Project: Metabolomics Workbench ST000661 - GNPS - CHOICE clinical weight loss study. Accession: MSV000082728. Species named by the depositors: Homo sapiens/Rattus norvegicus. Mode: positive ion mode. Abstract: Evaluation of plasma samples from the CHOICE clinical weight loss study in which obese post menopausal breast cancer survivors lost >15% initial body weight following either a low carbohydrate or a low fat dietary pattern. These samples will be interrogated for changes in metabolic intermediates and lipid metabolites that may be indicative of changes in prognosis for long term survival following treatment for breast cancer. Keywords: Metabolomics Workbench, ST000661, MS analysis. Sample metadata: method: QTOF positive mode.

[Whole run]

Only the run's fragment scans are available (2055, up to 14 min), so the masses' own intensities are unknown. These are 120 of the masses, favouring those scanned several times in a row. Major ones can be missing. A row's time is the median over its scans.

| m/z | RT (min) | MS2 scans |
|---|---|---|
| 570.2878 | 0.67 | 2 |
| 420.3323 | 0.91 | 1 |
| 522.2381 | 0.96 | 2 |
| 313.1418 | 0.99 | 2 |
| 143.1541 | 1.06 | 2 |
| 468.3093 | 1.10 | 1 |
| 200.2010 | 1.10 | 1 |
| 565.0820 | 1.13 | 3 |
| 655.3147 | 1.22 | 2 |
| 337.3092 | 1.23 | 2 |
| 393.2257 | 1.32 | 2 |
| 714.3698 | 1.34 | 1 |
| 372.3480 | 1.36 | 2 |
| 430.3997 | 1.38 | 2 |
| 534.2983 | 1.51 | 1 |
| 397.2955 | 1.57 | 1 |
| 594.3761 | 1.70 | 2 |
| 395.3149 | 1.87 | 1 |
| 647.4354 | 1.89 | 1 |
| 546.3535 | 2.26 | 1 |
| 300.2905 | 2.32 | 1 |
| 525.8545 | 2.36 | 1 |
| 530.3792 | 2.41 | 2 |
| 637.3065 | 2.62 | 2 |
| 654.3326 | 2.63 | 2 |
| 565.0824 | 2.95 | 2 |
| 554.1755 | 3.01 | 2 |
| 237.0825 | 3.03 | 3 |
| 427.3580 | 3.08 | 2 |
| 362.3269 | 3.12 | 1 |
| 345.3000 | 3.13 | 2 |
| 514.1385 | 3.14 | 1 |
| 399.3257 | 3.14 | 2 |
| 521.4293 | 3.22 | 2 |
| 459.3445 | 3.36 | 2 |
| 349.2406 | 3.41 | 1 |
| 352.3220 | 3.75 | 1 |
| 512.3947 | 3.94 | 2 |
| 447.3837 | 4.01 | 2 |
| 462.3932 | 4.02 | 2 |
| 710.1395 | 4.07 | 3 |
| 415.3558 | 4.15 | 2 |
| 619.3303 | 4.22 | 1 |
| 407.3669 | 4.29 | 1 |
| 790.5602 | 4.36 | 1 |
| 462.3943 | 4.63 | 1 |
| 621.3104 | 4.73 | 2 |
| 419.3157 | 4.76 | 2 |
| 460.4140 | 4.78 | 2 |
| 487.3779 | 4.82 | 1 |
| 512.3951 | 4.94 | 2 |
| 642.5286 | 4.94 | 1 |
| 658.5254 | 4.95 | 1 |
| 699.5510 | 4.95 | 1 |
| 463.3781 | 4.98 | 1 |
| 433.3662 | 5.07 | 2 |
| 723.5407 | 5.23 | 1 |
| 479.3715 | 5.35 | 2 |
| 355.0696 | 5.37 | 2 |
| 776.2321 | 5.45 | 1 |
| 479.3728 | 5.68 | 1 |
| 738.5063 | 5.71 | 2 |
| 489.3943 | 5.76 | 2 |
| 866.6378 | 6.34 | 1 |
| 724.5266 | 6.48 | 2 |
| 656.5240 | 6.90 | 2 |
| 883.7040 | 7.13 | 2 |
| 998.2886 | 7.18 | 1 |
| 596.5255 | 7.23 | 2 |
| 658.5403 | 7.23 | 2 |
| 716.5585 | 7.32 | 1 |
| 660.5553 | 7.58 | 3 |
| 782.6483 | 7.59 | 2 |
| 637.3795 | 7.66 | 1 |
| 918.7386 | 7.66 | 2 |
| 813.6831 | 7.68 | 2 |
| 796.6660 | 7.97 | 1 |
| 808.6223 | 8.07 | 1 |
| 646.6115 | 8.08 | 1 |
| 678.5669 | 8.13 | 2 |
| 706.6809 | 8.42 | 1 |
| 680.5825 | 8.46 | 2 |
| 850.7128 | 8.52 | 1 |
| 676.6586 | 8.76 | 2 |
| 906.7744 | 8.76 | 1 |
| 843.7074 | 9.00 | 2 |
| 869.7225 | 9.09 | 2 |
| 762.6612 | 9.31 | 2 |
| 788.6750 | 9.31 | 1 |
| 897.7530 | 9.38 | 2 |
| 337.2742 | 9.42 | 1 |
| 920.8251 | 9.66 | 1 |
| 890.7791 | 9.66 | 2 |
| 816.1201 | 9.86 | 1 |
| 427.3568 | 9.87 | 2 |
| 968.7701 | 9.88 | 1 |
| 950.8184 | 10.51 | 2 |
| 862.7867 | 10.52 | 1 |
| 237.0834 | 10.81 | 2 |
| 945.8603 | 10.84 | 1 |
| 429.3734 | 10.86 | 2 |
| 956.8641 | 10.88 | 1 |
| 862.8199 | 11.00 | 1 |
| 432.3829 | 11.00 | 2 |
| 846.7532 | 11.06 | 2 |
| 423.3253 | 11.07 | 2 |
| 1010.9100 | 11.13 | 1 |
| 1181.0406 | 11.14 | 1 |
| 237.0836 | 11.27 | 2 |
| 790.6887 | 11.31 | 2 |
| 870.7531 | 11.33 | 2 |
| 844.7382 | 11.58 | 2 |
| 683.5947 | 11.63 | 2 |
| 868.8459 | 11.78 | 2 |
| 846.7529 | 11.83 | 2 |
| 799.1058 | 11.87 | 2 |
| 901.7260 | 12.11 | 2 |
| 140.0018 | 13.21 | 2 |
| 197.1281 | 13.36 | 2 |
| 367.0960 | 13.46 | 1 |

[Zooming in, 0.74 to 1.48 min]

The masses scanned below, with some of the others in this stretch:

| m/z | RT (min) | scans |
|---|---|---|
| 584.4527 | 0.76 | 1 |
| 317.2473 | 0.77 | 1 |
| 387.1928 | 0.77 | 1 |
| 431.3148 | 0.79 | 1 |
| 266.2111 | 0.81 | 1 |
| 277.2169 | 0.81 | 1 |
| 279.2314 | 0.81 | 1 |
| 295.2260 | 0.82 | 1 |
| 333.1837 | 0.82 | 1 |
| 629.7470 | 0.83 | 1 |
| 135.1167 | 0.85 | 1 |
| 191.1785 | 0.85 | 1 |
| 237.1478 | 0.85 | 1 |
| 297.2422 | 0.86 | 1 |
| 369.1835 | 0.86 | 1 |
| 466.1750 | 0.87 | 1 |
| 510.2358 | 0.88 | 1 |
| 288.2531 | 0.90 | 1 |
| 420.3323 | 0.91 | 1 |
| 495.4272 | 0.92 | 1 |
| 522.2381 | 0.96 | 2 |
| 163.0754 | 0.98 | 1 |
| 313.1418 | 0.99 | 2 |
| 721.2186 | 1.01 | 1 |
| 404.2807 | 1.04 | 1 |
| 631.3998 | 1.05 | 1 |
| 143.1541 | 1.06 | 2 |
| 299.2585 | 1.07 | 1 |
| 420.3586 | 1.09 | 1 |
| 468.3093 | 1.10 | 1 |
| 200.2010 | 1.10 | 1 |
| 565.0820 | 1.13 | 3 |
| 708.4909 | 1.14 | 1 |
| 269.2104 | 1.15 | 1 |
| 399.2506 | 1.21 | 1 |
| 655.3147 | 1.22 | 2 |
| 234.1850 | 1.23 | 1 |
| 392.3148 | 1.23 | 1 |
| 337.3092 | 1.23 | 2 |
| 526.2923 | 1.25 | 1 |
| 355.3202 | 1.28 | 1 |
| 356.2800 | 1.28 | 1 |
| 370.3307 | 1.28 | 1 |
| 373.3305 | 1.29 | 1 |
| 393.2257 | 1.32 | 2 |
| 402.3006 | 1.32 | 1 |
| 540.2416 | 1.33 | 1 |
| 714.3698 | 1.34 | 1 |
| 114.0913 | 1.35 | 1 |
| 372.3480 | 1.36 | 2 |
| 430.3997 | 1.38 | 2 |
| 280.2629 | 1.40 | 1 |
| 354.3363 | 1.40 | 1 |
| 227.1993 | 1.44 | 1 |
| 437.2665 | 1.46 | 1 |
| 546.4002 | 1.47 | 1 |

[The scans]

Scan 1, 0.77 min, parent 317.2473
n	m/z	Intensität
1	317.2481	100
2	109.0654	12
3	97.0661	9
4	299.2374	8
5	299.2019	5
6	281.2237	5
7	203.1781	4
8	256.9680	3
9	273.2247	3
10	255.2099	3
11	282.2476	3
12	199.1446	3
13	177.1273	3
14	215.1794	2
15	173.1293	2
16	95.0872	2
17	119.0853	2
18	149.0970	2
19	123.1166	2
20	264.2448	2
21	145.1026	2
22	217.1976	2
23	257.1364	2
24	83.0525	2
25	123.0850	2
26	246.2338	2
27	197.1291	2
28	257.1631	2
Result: Ion formula C21H33O2+; adduct and structure open.

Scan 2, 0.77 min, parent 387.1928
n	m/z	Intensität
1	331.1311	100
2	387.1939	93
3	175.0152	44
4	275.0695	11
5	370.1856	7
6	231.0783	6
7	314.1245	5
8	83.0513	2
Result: Losses from the precursor: C4H8 to 331.1311. Candidate ion formulas, none certain: C19H32O6P+, score 0.55; C24H28NaO3+, score 0.08. If right, neutral C19H31O6P, [M+H]+. Under C19H32O6P+: peaks explained: 331.1311 C15H24O6P+, 275.0695 C11H16O6P+, 231.0783 C10H16O4P+, 175.0152 C6H8O4P+.

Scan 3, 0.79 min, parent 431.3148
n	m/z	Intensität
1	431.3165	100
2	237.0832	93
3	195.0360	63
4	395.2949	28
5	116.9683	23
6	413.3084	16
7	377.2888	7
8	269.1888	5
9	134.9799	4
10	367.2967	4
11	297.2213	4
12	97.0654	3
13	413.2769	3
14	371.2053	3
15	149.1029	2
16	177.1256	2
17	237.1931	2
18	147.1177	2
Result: Ion formula probably C27H43O4+.

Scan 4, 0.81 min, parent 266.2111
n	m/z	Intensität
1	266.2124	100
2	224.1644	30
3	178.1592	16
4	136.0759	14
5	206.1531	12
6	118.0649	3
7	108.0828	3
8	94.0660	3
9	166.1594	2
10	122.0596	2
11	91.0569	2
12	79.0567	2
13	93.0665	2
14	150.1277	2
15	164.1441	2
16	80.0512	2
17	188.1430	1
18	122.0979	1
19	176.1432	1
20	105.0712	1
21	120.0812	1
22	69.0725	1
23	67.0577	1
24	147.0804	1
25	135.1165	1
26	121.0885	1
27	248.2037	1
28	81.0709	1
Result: Ion formula C16H28NO2+; adduct and structure open. Estimated probability 0.94.
Peak formulas, by exact mass: 266.2124: precursor | 224.1644: C13H22NO2+ | 188.1430: C13H18N+ | 178.1592: C12H20N+ | 166.1594: C11H20N+ | 164.1441: C11H18N+ | 150.1277: C10H16N+ | 136.0759: C8H10NO+ | 122.0596: C7H8NO+ | 118.0649: C8H8N+ | 94.0660: C6H8N+

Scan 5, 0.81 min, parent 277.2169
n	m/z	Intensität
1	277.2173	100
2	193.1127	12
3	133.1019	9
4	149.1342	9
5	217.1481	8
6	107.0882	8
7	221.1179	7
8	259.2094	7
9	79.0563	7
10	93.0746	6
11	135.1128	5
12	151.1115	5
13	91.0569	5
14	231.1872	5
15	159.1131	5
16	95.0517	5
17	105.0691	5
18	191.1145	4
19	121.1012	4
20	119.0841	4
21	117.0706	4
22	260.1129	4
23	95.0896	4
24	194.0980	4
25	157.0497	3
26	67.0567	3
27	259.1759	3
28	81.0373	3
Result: Ion formula C18H29O2+; adduct and structure open.

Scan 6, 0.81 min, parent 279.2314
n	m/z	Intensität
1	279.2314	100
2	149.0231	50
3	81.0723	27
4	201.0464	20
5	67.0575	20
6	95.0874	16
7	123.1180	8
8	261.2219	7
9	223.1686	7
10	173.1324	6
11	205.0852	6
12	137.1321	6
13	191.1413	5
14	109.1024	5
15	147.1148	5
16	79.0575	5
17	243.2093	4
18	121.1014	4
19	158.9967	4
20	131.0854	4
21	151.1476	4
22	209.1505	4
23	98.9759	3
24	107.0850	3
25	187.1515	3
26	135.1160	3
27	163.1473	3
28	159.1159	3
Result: Ion formula C18H31O2+; adduct and structure open.

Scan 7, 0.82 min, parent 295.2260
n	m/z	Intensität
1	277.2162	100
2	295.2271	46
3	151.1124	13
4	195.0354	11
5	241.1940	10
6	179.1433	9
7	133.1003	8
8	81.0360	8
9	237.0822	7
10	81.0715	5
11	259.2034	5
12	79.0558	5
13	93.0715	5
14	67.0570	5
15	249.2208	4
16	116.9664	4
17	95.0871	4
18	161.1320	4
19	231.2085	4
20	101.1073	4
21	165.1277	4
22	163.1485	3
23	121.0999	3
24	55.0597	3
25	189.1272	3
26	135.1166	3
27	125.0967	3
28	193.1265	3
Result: Ion formula C18H31O3+; adduct and structure open. Estimated probability 1.00.
Peak formulas, by exact mass: 295.2271: precursor | 277.2162: C18H29O2+ | 249.2208: C17H29O+ | 179.1433: C12H19O+ | 161.1320: C12H17+ | 151.1124: C10H15O+

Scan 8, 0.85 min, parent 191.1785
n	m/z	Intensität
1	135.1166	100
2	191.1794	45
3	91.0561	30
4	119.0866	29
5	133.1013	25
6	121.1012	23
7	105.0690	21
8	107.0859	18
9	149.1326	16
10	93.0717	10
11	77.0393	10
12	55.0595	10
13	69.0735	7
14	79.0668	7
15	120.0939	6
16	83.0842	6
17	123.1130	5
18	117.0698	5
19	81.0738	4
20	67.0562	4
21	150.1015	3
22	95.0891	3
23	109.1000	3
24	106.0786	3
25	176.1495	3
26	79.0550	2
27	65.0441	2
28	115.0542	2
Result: Ion formula C14H23+; adduct and structure open. Estimated probability 1.00.
Peak formulas, by exact mass: 191.1794: precursor | 149.1326: C11H17+ | 135.1166: C10H15+ | 133.1013: C10H13+ | 121.1012: C9H13+ | 119.0866: C9H11+ | 107.0859: C8H11+ | 77.0393: C6H5+

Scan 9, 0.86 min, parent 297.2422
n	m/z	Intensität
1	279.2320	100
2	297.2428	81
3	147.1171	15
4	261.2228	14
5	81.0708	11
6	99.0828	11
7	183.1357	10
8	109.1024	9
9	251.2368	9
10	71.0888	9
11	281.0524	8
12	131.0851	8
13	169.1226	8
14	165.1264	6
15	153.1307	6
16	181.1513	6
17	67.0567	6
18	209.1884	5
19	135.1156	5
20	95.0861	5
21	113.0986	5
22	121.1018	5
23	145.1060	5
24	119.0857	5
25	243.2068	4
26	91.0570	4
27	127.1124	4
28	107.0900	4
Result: Ion formula C18H33O3+; adduct and structure open. Estimated probability 1.00.
Peak formulas, by exact mass: 297.2428: precursor | 279.2320: C18H31O2+ | 261.2228: C18H29O+ | 251.2368: C17H31O+ | 169.1226: C10H17O2+ | 147.1171: C11H15+ | 131.0851: C10H11+ | 121.1018: C9H13+ | 119.0857: C9H11+ | 95.0861: C7H11+ | 81.0708: C6H9+

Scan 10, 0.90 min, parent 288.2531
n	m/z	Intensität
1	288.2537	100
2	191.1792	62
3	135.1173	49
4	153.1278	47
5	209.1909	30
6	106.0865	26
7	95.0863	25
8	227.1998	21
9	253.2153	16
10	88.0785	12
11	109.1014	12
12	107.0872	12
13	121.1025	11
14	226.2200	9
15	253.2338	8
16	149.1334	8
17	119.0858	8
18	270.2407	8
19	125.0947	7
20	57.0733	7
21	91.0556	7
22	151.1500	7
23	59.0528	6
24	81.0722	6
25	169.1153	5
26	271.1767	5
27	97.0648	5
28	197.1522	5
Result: Ion formula C16H34NO3+; adduct and structure open. Estimated probability 0.95.
Peak formulas, by exact mass: 288.2537: precursor | 209.1909: C14H25O+ | 191.1792: C14H23+ | 153.1278: C10H17O+ | 149.1334: C11H17+ | 135.1173: C10H15+ | 119.0858: C9H11+ | 109.1014: C8H13+ | 97.0648: C6H9O+ | 95.0863: C7H11+

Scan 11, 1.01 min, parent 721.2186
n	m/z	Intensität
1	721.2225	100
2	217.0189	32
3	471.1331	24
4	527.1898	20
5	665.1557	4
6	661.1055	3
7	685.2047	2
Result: Ion C30H41O20+; neutral C30H40O20, RDBE 11; structure open.
Peak formulas, by exact mass: 721.2225: precursor | 665.1557: C26H33O20+ | 527.1898: C28H31O10+ | 471.1331: C17H27O15+

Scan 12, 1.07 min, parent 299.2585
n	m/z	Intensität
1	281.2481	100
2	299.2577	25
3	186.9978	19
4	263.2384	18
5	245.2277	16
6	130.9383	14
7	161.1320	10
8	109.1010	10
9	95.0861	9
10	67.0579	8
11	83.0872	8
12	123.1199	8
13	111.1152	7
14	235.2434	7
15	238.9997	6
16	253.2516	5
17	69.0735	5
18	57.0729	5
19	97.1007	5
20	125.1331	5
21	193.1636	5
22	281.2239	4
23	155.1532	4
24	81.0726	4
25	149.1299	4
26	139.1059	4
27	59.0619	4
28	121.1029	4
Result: Likely formula C18H34O3 ([M+H]+, ion C18H35O3+). Estimated probability 0.96.
Peak formulas, by exact mass: 299.2577: precursor | 281.2481: C18H33O2+ | 263.2384: C18H31O+ | 245.2277: C18H29+ | 235.2434: C17H31+ | 161.1320: C12H17+ | 125.1331: C9H17+ | 109.1010: C8H13+ | 97.1007: C7H13+ | 95.0861: C7H11+
Chance of each structure for C18H34O3 [M+H]+: 10-Oxooctadecanoic acid, CCCCCCCCC(=O)CCCCCCCCC(=O)O (16%) | FA 18:1+1O, CCCCCCCCC1OC1CCCCCCCC(=O)O (7%) | 9-Oxooctadecanoic acid, CCCCCCCCCC(=O)CCCCCCCC(=O)O (4%) | 8-oxo-octadecanoic acid, CCCCCCCCCCC(=O)CCCCCCC(=O)O (4%) | not listed (69%)

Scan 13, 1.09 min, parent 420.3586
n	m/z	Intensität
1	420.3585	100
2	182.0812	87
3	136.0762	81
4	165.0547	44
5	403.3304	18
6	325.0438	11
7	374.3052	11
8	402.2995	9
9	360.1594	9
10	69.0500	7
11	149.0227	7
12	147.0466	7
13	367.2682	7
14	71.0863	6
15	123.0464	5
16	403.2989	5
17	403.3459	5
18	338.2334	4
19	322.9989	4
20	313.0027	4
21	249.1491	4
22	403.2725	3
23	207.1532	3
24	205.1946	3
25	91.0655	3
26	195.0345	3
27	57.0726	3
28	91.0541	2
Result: Fragments with one fitting formula: 136.0762 C8H10NO+, 71.0863 C5H11+. Commonly read as 136.0762 (tyrosine immonium), though other structures fit.

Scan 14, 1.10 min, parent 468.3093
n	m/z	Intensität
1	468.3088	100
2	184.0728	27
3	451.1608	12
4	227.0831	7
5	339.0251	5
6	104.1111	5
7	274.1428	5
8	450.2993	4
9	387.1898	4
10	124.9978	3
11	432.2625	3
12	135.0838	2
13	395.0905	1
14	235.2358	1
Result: Ion formula C22H47NO7P+; adduct and structure open. Estimated probability 0.98.
Peak formulas, by exact mass: 468.3088: precursor | 450.2993: C22H45NO6P+ | 274.1428: C9H25NO6P+ | 227.0831: C11H16O3P+ | 184.0728: C5H15NO4P+

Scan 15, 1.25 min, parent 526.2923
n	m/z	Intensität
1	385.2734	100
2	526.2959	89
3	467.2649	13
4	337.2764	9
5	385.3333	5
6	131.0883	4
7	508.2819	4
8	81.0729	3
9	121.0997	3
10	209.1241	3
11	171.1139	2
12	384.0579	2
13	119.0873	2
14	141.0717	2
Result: [M+H]+ of LPE 22:6, C27H44NO7P (rule-based lipid annotation).
Peak formulas, by exact mass: 526.2959: precursor | 385.2734: C25H37O3+

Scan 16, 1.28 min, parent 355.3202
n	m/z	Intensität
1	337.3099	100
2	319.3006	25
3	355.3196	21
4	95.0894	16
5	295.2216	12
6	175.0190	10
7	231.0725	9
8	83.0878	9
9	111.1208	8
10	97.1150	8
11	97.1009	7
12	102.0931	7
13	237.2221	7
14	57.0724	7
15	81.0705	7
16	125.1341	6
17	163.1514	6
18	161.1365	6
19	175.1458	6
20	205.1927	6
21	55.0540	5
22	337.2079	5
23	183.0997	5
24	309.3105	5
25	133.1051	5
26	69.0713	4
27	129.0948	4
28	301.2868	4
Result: Ion formula C22H43O3+; adduct and structure open. Estimated probability 0.99.
Peak formulas, by exact mass: 355.3196: precursor | 337.3099: C22H41O2+ | 319.3006: C22H39O+ | 237.2221: C16H29O+ | 97.1009: C7H13+ | 81.0705: C6H9+ | 55.0540: C4H7+

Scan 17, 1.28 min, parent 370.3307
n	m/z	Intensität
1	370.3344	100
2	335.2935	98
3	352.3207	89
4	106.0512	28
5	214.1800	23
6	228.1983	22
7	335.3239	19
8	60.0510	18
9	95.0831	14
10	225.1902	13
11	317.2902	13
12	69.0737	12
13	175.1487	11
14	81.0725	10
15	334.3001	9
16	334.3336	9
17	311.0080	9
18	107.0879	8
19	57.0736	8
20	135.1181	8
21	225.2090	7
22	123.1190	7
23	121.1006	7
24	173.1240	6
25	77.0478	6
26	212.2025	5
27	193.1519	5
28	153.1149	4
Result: Ion formula C22H44NO3+; adduct and structure open. Estimated probability 0.99.
Peak formulas, by exact mass: 370.3344: precursor | 352.3207: C22H42NO2+ | 335.2935: C22H39O2+ | 214.1800: C12H24NO2+ | 175.1487: C13H19+ | 135.1181: C10H15+ | 121.1006: C9H13+

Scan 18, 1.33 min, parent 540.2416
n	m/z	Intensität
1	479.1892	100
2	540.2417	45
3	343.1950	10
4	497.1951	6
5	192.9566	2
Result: Candidate ion formulas, none certain: C30H38NO6S+, score 0.17.

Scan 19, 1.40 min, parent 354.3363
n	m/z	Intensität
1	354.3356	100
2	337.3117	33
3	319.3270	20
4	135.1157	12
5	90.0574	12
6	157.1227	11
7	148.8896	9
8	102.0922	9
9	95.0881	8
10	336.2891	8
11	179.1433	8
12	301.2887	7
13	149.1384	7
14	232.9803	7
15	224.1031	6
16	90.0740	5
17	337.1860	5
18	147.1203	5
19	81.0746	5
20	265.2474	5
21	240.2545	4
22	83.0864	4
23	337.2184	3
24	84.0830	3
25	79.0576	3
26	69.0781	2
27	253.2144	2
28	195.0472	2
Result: Ion formula C22H44NO2+; adduct and structure open.

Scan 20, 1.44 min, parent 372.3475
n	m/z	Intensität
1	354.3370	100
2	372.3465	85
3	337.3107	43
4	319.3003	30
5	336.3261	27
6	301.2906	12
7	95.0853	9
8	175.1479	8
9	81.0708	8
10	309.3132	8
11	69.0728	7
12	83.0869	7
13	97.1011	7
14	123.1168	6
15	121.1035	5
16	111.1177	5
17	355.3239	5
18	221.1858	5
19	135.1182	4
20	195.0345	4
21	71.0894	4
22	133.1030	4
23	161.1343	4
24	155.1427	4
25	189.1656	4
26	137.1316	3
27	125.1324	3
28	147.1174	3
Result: Likely formula C22H45NO3 ([M+H]+, ion C22H46NO3+). Estimated probability 0.88.
Peak formulas, by exact mass: 372.3465: precursor | 354.3370: C22H44NO2+ | 337.3107: C22H41O2+ | 336.3261: C22H42NO+ | 319.3003: C22H39O+ | 301.2906: C22H37+ | 175.1479: C13H19+ | 123.1168: C9H15+ | 111.1177: C8H15+ | 97.1011: C7H13+ | 95.0853: C7H11+ | 81.0708: C6H9+

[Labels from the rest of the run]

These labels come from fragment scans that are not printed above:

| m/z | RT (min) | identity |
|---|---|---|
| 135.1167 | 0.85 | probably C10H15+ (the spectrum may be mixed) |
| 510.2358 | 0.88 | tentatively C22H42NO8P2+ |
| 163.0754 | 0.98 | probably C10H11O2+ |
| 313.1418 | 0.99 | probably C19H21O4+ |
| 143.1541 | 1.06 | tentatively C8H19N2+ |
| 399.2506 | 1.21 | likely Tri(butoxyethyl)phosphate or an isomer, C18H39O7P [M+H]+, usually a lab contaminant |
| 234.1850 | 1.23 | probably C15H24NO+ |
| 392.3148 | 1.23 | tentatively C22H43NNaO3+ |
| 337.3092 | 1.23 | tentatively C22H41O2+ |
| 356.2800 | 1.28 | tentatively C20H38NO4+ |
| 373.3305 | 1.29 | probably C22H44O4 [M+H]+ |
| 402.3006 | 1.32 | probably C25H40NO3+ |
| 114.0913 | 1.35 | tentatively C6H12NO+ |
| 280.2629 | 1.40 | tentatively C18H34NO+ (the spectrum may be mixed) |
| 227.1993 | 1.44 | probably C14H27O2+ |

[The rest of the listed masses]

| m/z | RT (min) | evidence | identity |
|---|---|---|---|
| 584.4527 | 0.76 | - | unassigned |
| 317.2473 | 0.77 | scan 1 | probably C21H33O2+ |
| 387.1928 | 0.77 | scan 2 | unassigned |
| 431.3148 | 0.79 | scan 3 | tentatively C27H43O4+ |
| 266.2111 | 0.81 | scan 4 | C16H28NO2+ |
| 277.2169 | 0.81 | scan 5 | probably C18H29O2+ |
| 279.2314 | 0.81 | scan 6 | probably C18H31O2+ |
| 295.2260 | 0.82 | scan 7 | C18H31O3+ |
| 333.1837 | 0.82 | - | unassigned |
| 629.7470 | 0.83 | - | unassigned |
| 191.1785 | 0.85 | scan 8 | C14H23+ |
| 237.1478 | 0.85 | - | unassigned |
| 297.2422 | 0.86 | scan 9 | C18H33O3+ |
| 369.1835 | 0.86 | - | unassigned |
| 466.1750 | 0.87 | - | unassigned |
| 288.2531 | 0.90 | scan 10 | C16H34NO3+ |
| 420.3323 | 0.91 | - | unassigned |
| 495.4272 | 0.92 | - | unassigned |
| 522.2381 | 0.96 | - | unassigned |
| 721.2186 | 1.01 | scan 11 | C30H41O20+ |
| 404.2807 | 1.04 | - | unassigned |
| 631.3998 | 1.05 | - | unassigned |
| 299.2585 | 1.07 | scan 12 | probably C18H34O3 [M+H]+ |
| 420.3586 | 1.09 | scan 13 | unassigned |
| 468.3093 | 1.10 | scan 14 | C22H47NO7P+ |
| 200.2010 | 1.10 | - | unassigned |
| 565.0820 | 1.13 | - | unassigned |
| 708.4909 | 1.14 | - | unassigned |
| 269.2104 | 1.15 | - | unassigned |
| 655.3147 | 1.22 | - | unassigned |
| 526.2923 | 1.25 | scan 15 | LPE 22:6, C27H44NO7P [M+H]+ |
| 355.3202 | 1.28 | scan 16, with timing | probably [M+H-H2O]+ of the molecule that gives 373.3305 (C22H44O4) |
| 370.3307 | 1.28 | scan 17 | C22H44NO3+ |
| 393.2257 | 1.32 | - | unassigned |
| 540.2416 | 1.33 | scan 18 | unassigned |
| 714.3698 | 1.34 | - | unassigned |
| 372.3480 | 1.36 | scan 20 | probably C22H45NO3 [M+H]+ |
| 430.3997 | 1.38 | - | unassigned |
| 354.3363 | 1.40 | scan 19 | probably C22H44NO2+ |
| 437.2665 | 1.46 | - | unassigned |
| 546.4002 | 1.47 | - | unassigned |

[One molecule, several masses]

- At 1.29 min, 2 masses probably come from one molecule, C22H44O4: 373.3305 [M+H]+ and 355.3202 [M+H-H2O]+.